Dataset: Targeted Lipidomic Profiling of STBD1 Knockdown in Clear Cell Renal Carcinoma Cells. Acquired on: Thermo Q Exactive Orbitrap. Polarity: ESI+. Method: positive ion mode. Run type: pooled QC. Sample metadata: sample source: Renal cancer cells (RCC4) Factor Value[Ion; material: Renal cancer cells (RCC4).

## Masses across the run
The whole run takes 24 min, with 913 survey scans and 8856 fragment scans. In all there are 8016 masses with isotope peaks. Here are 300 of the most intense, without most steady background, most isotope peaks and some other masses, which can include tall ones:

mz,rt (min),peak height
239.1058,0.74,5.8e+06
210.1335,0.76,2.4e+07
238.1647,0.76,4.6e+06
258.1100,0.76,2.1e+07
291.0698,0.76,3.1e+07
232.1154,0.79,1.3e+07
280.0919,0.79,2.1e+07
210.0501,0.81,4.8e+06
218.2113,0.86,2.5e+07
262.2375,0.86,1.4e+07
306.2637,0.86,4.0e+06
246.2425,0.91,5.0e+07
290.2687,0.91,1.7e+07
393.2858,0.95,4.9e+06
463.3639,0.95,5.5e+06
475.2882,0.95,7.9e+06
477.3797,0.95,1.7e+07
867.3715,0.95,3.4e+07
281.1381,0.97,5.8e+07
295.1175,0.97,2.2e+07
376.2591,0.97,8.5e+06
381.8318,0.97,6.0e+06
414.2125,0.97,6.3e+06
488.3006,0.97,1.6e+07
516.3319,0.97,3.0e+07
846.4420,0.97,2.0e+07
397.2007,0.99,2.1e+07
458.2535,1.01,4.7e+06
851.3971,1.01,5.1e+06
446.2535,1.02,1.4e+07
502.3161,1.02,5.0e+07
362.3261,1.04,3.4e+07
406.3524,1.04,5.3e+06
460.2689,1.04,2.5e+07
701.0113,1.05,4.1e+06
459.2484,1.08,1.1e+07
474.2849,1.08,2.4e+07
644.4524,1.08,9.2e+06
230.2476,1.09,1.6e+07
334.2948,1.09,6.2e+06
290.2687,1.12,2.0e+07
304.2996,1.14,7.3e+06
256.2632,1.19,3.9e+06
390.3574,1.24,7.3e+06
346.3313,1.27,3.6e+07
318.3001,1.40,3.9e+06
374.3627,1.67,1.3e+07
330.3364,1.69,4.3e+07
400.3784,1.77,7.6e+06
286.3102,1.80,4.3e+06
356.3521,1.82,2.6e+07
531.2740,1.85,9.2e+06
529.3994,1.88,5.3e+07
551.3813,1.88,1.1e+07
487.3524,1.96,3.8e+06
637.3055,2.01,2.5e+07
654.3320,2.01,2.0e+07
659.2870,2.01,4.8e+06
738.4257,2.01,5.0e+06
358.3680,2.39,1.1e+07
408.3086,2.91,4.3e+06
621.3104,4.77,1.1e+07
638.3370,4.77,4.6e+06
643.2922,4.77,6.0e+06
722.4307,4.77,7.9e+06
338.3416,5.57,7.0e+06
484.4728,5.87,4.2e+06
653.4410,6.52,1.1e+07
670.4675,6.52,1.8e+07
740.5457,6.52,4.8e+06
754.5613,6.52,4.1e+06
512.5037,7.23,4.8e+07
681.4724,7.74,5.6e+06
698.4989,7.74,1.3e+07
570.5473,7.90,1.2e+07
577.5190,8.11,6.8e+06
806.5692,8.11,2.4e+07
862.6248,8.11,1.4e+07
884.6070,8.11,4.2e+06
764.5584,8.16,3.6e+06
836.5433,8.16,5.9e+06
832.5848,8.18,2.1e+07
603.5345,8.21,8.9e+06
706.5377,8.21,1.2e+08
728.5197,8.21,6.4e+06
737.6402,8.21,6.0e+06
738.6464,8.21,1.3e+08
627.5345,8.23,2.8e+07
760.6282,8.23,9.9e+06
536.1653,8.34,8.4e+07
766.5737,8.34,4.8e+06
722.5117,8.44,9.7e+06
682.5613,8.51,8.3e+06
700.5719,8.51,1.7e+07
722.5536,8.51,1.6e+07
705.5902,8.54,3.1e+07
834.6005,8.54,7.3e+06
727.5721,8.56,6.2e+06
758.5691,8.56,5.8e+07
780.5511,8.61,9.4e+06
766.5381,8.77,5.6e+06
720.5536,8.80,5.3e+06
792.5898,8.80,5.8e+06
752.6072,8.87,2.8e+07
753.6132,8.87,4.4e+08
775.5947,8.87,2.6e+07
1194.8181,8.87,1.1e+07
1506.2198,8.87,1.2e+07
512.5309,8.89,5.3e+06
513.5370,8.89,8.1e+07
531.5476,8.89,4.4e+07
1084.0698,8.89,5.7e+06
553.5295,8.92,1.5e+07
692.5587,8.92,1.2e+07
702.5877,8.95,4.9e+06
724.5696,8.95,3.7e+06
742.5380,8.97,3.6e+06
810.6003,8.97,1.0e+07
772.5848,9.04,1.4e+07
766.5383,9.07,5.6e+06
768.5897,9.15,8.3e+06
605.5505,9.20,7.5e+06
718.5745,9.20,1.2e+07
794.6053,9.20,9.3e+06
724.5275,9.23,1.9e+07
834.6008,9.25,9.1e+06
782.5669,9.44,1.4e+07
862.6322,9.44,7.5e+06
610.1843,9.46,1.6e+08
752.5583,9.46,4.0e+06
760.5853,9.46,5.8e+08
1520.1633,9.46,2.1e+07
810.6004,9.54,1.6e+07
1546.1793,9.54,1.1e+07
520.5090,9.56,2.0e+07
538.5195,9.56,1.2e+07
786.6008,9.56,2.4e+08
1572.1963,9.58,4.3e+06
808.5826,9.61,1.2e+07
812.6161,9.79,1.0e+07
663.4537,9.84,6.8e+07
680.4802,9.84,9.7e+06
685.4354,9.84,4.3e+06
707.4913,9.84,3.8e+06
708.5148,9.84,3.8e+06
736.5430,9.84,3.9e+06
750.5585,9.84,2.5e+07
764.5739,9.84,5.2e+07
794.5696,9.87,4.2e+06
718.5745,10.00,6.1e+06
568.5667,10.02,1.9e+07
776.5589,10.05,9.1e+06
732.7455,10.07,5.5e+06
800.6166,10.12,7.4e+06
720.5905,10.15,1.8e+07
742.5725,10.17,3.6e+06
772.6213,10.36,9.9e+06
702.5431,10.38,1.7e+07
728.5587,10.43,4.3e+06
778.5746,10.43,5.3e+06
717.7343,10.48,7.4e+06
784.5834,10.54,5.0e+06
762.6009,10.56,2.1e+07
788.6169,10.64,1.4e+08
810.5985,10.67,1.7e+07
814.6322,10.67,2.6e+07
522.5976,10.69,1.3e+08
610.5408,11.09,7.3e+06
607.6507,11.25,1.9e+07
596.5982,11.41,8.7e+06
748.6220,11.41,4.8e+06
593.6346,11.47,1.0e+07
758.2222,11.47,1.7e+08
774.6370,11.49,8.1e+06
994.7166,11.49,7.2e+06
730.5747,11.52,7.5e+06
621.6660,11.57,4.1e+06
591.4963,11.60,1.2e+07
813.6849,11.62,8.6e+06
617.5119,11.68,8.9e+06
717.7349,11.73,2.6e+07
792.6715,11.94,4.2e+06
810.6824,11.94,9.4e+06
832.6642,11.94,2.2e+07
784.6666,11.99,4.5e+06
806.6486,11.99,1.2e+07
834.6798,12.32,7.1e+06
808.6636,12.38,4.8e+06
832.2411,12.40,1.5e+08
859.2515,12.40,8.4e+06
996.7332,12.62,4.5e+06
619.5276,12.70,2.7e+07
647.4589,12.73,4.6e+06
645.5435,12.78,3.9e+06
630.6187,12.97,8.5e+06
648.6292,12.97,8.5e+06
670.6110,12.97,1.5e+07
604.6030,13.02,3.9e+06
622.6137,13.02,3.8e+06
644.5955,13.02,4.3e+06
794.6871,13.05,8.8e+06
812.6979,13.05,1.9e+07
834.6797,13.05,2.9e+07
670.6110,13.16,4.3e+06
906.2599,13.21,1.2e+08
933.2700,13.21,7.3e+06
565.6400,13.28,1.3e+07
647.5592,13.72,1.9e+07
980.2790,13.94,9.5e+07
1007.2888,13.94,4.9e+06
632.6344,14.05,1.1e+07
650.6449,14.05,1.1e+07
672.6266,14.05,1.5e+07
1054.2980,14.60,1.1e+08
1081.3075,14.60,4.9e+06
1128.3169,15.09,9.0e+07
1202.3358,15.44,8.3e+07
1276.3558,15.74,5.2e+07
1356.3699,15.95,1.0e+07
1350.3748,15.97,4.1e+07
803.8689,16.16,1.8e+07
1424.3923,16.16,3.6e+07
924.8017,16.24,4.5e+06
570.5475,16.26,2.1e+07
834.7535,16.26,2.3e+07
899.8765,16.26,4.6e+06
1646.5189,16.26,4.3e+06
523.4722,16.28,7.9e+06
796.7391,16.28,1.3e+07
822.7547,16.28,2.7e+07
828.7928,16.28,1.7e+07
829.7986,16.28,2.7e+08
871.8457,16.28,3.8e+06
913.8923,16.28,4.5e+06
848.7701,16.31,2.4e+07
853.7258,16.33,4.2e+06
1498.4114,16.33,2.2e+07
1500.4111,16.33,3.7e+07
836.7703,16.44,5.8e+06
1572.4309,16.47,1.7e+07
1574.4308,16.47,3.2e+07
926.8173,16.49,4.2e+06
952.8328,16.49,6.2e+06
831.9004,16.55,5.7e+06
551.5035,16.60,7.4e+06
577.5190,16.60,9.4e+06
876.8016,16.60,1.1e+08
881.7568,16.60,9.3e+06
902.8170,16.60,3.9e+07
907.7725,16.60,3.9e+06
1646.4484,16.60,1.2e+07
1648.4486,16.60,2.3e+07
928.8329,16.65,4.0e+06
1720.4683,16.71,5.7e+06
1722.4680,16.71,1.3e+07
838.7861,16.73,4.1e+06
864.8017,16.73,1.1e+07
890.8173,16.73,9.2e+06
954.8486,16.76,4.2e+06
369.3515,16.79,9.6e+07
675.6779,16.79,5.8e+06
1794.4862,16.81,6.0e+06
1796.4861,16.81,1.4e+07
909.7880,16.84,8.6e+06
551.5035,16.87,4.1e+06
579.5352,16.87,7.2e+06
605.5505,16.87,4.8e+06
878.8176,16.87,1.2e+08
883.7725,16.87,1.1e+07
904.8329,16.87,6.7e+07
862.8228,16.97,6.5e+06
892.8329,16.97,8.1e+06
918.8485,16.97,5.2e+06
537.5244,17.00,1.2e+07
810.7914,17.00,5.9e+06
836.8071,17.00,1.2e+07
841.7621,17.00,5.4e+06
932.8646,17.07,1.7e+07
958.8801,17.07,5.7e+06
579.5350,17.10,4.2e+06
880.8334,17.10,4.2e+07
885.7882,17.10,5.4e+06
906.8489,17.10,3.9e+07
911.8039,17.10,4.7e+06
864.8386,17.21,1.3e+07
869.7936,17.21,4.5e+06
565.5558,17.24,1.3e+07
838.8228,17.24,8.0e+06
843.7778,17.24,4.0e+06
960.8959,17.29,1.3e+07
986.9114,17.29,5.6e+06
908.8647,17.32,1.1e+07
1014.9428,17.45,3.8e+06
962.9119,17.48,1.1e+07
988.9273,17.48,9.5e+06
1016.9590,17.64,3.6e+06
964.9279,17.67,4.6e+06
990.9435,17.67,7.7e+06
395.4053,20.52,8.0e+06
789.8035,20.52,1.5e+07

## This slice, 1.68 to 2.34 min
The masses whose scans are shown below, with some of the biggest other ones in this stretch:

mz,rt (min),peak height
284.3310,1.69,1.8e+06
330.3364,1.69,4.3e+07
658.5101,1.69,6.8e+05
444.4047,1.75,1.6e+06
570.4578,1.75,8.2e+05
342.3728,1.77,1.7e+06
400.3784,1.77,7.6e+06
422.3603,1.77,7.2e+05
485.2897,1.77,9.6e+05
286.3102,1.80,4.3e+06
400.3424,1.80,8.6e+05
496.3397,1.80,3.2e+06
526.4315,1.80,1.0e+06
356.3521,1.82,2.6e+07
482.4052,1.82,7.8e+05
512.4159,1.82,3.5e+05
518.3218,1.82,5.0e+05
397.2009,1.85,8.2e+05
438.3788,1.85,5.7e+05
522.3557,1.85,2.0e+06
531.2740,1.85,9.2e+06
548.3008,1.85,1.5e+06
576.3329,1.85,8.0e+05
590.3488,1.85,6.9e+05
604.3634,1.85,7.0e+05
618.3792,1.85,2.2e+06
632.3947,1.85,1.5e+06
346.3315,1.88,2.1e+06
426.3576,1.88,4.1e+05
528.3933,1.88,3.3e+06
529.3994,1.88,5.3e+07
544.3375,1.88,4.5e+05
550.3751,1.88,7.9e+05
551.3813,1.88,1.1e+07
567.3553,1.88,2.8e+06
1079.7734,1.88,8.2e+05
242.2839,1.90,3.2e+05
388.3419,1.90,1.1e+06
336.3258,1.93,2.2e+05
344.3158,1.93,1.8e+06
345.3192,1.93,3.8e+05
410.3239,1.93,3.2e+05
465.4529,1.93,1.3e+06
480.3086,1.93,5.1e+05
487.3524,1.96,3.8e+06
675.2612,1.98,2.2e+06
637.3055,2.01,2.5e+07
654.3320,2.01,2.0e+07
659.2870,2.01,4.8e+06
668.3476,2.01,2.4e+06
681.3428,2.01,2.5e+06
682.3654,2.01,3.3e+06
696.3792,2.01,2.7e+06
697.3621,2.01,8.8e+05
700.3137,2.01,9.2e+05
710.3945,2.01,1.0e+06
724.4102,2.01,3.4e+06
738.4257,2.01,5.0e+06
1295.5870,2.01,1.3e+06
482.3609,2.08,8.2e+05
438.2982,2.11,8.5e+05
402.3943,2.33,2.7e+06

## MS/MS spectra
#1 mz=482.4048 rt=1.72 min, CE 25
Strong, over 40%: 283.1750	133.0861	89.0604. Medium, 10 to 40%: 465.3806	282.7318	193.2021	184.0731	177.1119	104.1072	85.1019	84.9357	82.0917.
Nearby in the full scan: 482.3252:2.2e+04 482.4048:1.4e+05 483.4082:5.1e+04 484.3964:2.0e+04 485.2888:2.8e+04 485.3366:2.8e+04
The ion is C25H56NO7+. Likely class: Organooxygen compounds.
Fragment ions:
  m/z 85.1019 C6H13+
  m/z 465.3806 C25H53O7+ (NH3 lost)

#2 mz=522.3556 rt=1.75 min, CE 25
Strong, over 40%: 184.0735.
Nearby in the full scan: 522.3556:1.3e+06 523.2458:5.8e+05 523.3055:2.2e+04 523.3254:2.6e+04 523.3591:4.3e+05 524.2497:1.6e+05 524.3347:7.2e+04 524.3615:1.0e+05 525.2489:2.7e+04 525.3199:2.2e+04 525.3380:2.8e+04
The ion is C26H53NO7P+. Likely class: Glycerophospholipids.
Fragment ions:
  m/z 184.0735 C5H15NO4P+

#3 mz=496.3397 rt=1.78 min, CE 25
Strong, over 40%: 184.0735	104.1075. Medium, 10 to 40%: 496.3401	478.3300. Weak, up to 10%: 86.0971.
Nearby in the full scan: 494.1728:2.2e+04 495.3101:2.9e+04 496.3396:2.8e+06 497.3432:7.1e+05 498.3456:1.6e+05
[M+H]+ of LPC 16:0, C24H50NO7P (rule-based lipid annotation).
Fragment ions:
  m/z 86.0971 C5H12N+
  m/z 104.1075 C5H14NO+
  m/z 184.0735 C5H15NO4P+
  m/z 478.3300 C24H49NO6P+ (H2O lost)
  m/z 496.3401 C24H51NO7P+ precursor

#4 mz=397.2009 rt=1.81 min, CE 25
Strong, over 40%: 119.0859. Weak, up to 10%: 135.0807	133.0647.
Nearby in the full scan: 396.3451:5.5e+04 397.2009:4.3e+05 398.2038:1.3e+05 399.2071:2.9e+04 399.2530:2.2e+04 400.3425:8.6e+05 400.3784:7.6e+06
The ion is C24H29O5+.
Fragment ions:
  m/z 119.0859 C9H11+
  m/z 133.0647 C9H9O+
  m/z 135.0807 C9H11O+

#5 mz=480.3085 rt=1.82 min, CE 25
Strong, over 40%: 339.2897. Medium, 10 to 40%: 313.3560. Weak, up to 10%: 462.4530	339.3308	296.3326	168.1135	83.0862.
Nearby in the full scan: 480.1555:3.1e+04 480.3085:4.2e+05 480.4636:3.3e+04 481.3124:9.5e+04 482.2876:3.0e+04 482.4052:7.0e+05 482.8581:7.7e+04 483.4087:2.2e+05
LPE 18:1, C23H46NO7P, [M+H]+; lysophosphatidylethanolamine by its class-specific fragments.
Fragment ions:
  m/z 83.0862 C6H11+
  m/z 296.3326 C20H42N+ (C3H5O7P lost)

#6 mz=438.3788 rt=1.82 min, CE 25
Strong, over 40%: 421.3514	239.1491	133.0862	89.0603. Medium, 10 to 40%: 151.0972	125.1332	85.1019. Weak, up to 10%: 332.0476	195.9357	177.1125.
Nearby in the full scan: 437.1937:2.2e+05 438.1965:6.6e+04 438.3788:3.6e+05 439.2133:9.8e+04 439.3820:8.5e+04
Likely formula C23H48O6 ([M+NH4]+, ion C23H52NO6+). Likely class: Organooxygen compounds.
Fragment ions:
  m/z 85.1019 C6H13+
  m/z 125.1332 C9H17+
  m/z 151.0972 C6H15O4+
  m/z 239.1491 C10H23O6+ (C13H29N lost)

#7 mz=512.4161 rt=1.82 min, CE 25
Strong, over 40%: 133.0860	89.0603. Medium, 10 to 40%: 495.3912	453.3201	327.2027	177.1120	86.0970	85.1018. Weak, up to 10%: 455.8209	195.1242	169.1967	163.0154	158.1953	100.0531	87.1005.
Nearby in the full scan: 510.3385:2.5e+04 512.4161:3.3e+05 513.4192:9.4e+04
The ion is C26H58NO8+. Likely class: Organooxygen compounds.
Fragment ions:
  m/z 85.1018 C6H13+
  m/z 89.0603 C4H9O2+
  m/z 133.0860 C6H13O3+
  m/z 169.1967 C12H25+
  m/z 177.1120 C8H17O4+
  m/z 195.1242 C8H19O5+
  m/z 327.2027 C14H31O8+ (C12H27N lost)
  m/z 495.3912 C26H55O8+ (NH3 lost)

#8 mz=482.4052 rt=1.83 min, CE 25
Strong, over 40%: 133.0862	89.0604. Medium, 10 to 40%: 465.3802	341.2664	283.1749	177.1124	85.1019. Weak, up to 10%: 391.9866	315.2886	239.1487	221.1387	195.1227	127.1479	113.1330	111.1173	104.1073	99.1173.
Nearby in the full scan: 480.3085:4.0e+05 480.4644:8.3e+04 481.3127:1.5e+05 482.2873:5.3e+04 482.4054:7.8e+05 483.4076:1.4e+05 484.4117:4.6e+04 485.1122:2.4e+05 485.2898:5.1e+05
Likely formula C25H52O7 ([M+NH4]+, ion C25H56NO7+). Likely class: Organooxygen compounds.
Fragment ions:
  m/z 85.1019 C6H13+
  m/z 99.1173 C7H15+
  m/z 111.1173 C8H15+
  m/z 113.1330 C8H17+
  m/z 127.1479 C9H19+
  m/z 195.1227 C8H19O5+
  m/z 465.3802 C25H53O7+ (NH3 lost)

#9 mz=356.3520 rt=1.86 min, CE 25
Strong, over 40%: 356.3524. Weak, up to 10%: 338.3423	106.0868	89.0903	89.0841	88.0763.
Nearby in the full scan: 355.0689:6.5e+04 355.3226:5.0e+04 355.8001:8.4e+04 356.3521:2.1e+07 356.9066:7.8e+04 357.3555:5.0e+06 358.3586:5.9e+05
Best ion formula, uncertain: C22H46NO2+.
Chance of each structure:
  n-oleyldiethanolamine, CCCCCCCCC=CCCCCCCCCN(CCO)CCO as [M+H]+ (0.14)
  16-cyclohexylhexadecanoic acid, O=C(O)CCCCCCCCCCCCCCCC1CCCCC1 as [M+NH4]+ (0.05)
  other (0.81)
Fragment ions:
  m/z 88.0763 C4H10NO+
  m/z 106.0868 C4H12NO2+
  m/z 338.3423 C22H44NO+ (H2O lost)
  m/z 356.3524 C22H46NO2+ precursor

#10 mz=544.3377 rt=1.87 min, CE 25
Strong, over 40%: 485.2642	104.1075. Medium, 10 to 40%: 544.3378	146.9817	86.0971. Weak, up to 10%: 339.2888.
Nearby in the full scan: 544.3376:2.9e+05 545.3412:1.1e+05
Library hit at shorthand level: LPC 18:1 | C26H52NO7P | [M+Na]+. Class: lysophosphatidylcholine.
Fragment ions:
  m/z 86.0971 C5H12N+
  m/z 104.1075 C5H14NO+
  m/z 146.9817 C2H5NaO4P+
  m/z 339.2888 C19H40NaO3+
  m/z 544.3378 C26H52NNaO7P+ precursor

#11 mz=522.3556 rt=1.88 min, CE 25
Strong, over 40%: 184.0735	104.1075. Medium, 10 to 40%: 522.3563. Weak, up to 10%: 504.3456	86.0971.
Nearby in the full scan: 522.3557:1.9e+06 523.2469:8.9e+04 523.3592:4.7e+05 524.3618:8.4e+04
Appears at about the same time as scan 10, and the two masses fit one molecule, C26H52NO7P, as [M+Na]+ there and [M+H]+ here. LPC 18:1, C26H52NO7P, [M+H]+; lysophosphatidylcholine by its class-specific fragments.
Fragment ions:
  m/z 86.0971 C5H12N+
  m/z 104.1075 C5H14NO+
  m/z 184.0735 C5H15NO4P+
  m/z 504.3456 C26H51NO6P+ (H2O lost)
  m/z 522.3563 C26H53NO7P+ precursor

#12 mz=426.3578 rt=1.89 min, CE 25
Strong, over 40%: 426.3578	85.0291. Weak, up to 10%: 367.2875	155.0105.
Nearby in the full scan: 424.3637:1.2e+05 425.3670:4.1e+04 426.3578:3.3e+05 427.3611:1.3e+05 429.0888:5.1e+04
The ion is C25H48NO4+. Likely class: Fatty Acyls.
Fragment ions:
  m/z 85.0291 C4H5O2+
  m/z 426.3578 C25H48NO4+ precursor

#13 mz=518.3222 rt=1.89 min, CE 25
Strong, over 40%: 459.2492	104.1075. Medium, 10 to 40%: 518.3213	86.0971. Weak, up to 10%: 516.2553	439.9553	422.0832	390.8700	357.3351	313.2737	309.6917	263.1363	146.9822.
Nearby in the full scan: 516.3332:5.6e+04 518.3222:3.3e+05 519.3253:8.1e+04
Comes out with scan 3, and together they fit one molecule, C24H50NO7P, as [M+H]+ there and [M+Na]+ here. C24H50NO7P, seen as [M+Na]+: LPC 16:0. Belongs to lysophosphatidylcholine.
Fragment ions:
  m/z 86.0971 C5H12N+
  m/z 104.1075 C5H14NO+
  m/z 146.9822 C2H5NaO4P+
  m/z 459.2492 C21H41NaO7P+ (C3H9N lost)
  m/z 518.3213 C24H50NNaO7P+ precursor

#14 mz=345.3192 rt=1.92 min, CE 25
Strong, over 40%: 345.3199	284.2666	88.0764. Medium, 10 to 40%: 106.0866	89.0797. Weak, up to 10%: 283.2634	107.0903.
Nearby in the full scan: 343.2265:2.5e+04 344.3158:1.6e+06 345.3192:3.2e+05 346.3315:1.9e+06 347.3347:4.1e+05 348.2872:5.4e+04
[M+H]+ of C20H41NO3; a weak lead is N,N-bis(2-hydroxyethyl)hexadecanamide, CCCCCCCCCCCCCCCC(=O)N(CCO)CCO or something close to it. Likely class: Fatty Acyls. What was isolated is the M+1 isotope of that ion.

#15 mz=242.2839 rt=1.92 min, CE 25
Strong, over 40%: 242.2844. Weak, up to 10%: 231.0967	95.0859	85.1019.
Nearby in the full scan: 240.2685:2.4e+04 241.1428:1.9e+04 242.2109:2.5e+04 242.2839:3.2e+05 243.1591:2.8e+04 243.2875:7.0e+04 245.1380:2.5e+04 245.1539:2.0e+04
The ion is C16H36N+.
Fragment ions:
  m/z 85.1019 C6H13+ (C10H23N lost)
  m/z 242.2844 C16H36N+ precursor

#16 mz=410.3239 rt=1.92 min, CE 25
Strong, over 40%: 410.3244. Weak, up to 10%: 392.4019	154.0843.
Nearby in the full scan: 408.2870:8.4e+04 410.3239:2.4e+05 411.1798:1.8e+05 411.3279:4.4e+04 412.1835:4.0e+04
Likely formula C22H45NO4 ([M+Na]+, ion C22H45NNaO4+). Likely class: Fatty Acyls. This ion alone may not settle the call.
Fragment ions:
  m/z 154.0843 C6H13NNaO2+
  m/z 410.3244 C22H45NNaO4+ precursor

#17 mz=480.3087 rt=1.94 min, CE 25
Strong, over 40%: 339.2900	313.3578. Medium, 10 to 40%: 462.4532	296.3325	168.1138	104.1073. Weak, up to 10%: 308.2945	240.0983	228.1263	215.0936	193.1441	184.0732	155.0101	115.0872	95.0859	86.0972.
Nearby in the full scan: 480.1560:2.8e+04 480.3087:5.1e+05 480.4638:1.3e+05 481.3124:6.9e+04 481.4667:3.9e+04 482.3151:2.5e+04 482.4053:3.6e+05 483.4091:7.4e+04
lysophosphatidylethanolamine; LPE 18:1; C23H46NO7P; [M+H]+.
Fragment ions:
  m/z 95.0859 C7H11+
  m/z 155.0101 C3H8O5P+
  m/z 193.1441 C9H21O4+
  m/z 296.3325 C20H42N+ (C3H5O7P lost)
  m/z 339.2900 C21H39O3+ (C2H8NO4P lost)

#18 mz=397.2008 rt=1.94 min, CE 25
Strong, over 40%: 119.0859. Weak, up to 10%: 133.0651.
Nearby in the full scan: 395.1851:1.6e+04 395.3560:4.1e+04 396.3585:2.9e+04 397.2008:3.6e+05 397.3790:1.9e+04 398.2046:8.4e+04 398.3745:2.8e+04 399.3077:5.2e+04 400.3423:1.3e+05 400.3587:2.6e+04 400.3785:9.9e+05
The ion is C24H29O5+.
Chance of each structure for C24H30O6 [M+H-H2O]+:
  Dimethyldibenzylidene sorbitol, Cc1ccc(C2OC3COC(c4ccc(C)c(C)c4)OC3C(C(O)CO)O2)cc1C (0.21)
  Cc1ccc(C)c(C2OC3COC(c4cc(C)ccc4C)OC3C(C(O)CO)O2)c1 (0.07)
  other (0.72)
Fragment ions:
  m/z 119.0859 C9H11+
  m/z 133.0651 C9H9O+

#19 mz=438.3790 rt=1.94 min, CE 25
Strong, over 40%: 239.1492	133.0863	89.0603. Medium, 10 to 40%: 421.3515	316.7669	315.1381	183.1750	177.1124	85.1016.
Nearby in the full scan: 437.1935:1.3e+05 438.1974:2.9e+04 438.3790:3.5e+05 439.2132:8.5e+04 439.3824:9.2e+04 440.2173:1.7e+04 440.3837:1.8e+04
Likely formula C23H48O6 ([M+NH4]+, ion C23H52NO6+). Likely class: Organooxygen compounds.
Fragment ions:
  m/z 85.1016 C6H13+
  m/z 183.1750 C12H23O+
  m/z 239.1492 C10H23O6+ (C13H29N lost)

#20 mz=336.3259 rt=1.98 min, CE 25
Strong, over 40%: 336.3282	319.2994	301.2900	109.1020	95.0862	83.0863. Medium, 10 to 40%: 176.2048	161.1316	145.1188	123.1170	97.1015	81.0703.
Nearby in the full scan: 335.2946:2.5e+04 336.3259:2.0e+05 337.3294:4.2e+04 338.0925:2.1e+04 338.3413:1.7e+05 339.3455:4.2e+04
The ion is C22H42NO+.
Fragment ions:
  m/z 81.0703 C6H9+
  m/z 83.0863 C6H11+
  m/z 95.0862 C7H11+
  m/z 97.1015 C7H13+
  m/z 109.1020 C8H13+
  m/z 123.1170 C9H15+
  m/z 301.2900 C22H37+ (H2O + NH3 lost)
  m/z 336.3282 C22H42NO+ precursor

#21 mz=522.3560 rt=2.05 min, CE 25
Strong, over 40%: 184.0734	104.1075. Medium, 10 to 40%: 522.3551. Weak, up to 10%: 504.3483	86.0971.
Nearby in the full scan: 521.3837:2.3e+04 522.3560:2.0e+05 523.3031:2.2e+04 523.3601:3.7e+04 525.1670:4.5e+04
Appears at about the same time as scan 10, and the two masses fit one molecule, C26H52NO7P, as [M+Na]+ there and [M+H]+ here. [M+H]+ of LPC 18:1, C26H52NO7P (rule-based lipid annotation).
Fragment ions:
  m/z 86.0971 C5H12N+
  m/z 104.1075 C5H14NO+
  m/z 184.0734 C5H15NO4P+
  m/z 504.3483 C26H51NO6P+ (H2O lost)
  m/z 522.3551 C26H53NO7P+ precursor

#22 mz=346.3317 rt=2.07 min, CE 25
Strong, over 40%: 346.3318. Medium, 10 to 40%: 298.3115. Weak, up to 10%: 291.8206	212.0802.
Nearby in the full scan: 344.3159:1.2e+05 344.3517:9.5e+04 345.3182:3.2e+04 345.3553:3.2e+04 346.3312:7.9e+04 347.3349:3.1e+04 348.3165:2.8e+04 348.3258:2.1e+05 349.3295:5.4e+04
The ion is C20H44NO3+.
Chance of each structure for C20H40O3 [M+NH4]+:
  Glycol stearate, CCCCCCCCCCCCCCCCCC(=O)OCCO (0.10)
  other (0.90)
Fragment ions:
  m/z 298.3115 C19H40NO+ (CH4O2 lost)
  m/z 346.3318 C20H44NO3+ precursor

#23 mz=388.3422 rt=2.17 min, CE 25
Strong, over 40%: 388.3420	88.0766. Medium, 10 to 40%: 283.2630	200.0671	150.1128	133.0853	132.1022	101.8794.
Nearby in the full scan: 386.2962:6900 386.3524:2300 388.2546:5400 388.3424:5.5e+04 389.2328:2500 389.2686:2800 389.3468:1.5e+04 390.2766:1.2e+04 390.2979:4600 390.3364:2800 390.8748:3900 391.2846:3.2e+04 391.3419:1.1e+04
This mass peaks at the same time as that of scan 16, and the two masses fit one molecule, C22H45NO4, as [M+Na]+ there and [M+H]+ here. That would make the ion C22H46NO4+.
Chance of each structure for C22H45NO4 [M+H]+:
  2-[bis(2-hydroxyethyl)amino]ethyl hexadecanoate, CCCCCCCCCCCCCCCC(=O)OCCN(CCO)CCO (0.12)
  CCCCCCCCCCCCCCCC(=O)N(CCO)CCOCCO (in silico) (0.09)
  other (0.79)
Fragment ions:
  m/z 88.0766 C4H10NO+
  m/z 132.1022 C6H14NO2+
  m/z 150.1128 C6H16NO3+
  m/z 388.3420 C22H46NO4+ precursor

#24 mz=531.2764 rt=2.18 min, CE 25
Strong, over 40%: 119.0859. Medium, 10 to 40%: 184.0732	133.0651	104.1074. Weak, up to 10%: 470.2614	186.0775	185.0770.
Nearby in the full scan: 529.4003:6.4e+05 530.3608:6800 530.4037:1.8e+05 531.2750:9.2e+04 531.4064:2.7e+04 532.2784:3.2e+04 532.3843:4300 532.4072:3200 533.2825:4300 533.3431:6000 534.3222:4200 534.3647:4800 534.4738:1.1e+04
Small ions: 119.0859 C9H11+, 104.1074 C5H14NO+. Ranked ion formulas (unconfirmed): C21H43N2O13+ 0.31.

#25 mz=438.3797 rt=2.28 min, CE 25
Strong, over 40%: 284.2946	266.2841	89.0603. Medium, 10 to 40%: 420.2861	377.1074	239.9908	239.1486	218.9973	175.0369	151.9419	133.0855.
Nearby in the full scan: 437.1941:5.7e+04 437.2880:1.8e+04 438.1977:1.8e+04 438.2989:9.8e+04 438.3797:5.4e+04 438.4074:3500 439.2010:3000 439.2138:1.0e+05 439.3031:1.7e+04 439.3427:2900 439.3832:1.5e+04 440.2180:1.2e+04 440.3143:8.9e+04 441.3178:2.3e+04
Best ion formula, uncertain: C23H52NO6+. A better scan would help confirm this. The spectrum may be mixed.

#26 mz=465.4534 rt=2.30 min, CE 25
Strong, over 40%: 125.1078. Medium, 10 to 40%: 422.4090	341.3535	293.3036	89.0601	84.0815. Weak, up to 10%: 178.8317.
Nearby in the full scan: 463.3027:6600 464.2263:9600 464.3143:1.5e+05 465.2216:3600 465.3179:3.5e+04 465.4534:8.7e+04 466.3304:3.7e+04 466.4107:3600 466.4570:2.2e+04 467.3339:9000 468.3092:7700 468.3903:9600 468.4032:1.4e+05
Small ions: 125.1078 C7H13N2+, 89.0601 C4H9O2+, 84.0815 C5H10N+. Commonly read as 84.0815 (lysine or pipecolate immonium), though other structures fit.

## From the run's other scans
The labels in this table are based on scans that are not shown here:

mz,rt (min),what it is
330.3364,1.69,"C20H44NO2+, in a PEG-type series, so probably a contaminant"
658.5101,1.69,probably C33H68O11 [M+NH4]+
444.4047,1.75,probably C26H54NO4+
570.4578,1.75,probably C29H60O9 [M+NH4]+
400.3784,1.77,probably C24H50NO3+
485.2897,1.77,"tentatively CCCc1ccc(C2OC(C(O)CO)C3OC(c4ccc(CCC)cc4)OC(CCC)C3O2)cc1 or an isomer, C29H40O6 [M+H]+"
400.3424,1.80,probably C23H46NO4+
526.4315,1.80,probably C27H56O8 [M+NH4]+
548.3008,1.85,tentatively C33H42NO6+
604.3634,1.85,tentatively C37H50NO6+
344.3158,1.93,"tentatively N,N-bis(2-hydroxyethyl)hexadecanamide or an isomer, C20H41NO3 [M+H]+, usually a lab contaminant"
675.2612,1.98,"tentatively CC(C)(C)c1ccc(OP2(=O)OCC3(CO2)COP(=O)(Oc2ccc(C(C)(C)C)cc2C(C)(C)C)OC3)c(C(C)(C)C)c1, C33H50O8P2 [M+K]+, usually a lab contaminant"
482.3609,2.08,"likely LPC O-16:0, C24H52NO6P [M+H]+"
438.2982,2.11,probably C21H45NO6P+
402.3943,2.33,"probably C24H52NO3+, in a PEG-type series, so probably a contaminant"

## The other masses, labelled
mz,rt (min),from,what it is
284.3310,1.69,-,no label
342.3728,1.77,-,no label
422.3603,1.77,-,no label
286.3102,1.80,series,"likely an ethoxylated polymer, in a series 44.026 Da apart in neutral mass"
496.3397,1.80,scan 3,"LPC 16:0, C24H50NO7P [M+H]+"
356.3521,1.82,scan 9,tentatively C22H46NO2+
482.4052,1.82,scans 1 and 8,probably C25H52O7 [M+NH4]+
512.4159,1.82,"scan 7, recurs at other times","C26H58NO8+ (perhaps background, or a peak's tail)"
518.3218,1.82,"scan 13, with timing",probably [M+Na]+ of the molecule that gives 496.3397 (LPC 16:0)
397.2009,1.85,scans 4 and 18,C24H29O5+
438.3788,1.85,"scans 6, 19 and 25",probably C23H48O6 [M+NH4]+
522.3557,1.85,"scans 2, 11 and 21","LPC 18:1, C26H52NO7P [M+H]+"
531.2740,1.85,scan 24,no label
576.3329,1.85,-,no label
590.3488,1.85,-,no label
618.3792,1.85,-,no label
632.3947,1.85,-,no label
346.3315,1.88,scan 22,C20H44NO3+
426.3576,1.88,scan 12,C25H48NO4+
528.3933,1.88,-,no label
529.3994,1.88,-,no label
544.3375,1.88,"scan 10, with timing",probably [M+Na]+ of the molecule that gives 522.3557 (LPC 18:1)
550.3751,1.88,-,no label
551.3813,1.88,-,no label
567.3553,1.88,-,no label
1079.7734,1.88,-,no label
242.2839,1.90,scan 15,C16H36N+
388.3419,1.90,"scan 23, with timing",probably [M+H]+ of the molecule that gives 410.3239 (C22H45NO4)
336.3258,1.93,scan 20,C22H42NO+
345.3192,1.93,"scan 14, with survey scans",probably an isotope peak of 344.3158
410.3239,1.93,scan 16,probably C22H45NO4 [M+Na]+
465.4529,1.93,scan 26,no label
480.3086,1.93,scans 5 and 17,"LPE 18:1, C23H46NO7P [M+H]+"
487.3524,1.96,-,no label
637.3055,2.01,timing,"probably [M+H]+ of the molecule that gives 675.2612 (C33H50O8P2), usually a lab contaminant"
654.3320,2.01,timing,"probably [M+NH4]+ of the molecule that gives 675.2612 (C33H50O8P2), usually a lab contaminant"
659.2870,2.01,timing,"probably [M+Na]+ of the molecule that gives 675.2612 (C33H50O8P2), usually a lab contaminant"
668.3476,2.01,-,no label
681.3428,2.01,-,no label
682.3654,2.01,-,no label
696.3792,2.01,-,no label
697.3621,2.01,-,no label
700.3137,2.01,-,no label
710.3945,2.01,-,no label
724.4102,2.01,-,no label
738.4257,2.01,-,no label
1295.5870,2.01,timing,"probably [2M+Na]+ of the molecule that gives 675.2612 (C33H50O8P2), usually a lab contaminant"

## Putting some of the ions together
- At 1.80 min, 2 masses probably come from one molecule, LPC 16:0 (C24H50NO7P): 496.3397 [M+H]+ and 518.3218 [M+Na]+.
- At 1.85 min, 2 masses probably come from one molecule, LPC 18:1 (C26H52NO7P): 522.3557 [M+H]+ and 544.3375 [M+Na]+.
- At 1.93 min, 2 masses probably come from one molecule, C22H45NO4: 410.3239 [M+Na]+ and 388.3419 [M+H]+.
- At 1.98 min, 5 masses probably come from one molecule, tentatively CC(C)(C)c1ccc(OP2(=O)OCC3(CO2)COP(=O)(Oc2ccc(C(C)(C)C)cc2C(C)(C)C)OC3)c(C(C)(C)C)c1 (C33H50O8P2), usually a lab contaminant: 675.2612 [M+K]+, 637.3055 [M+H]+, 659.2870 [M+Na]+, 654.3320 [M+NH4]+ and 1295.5870 [2M+Na]+.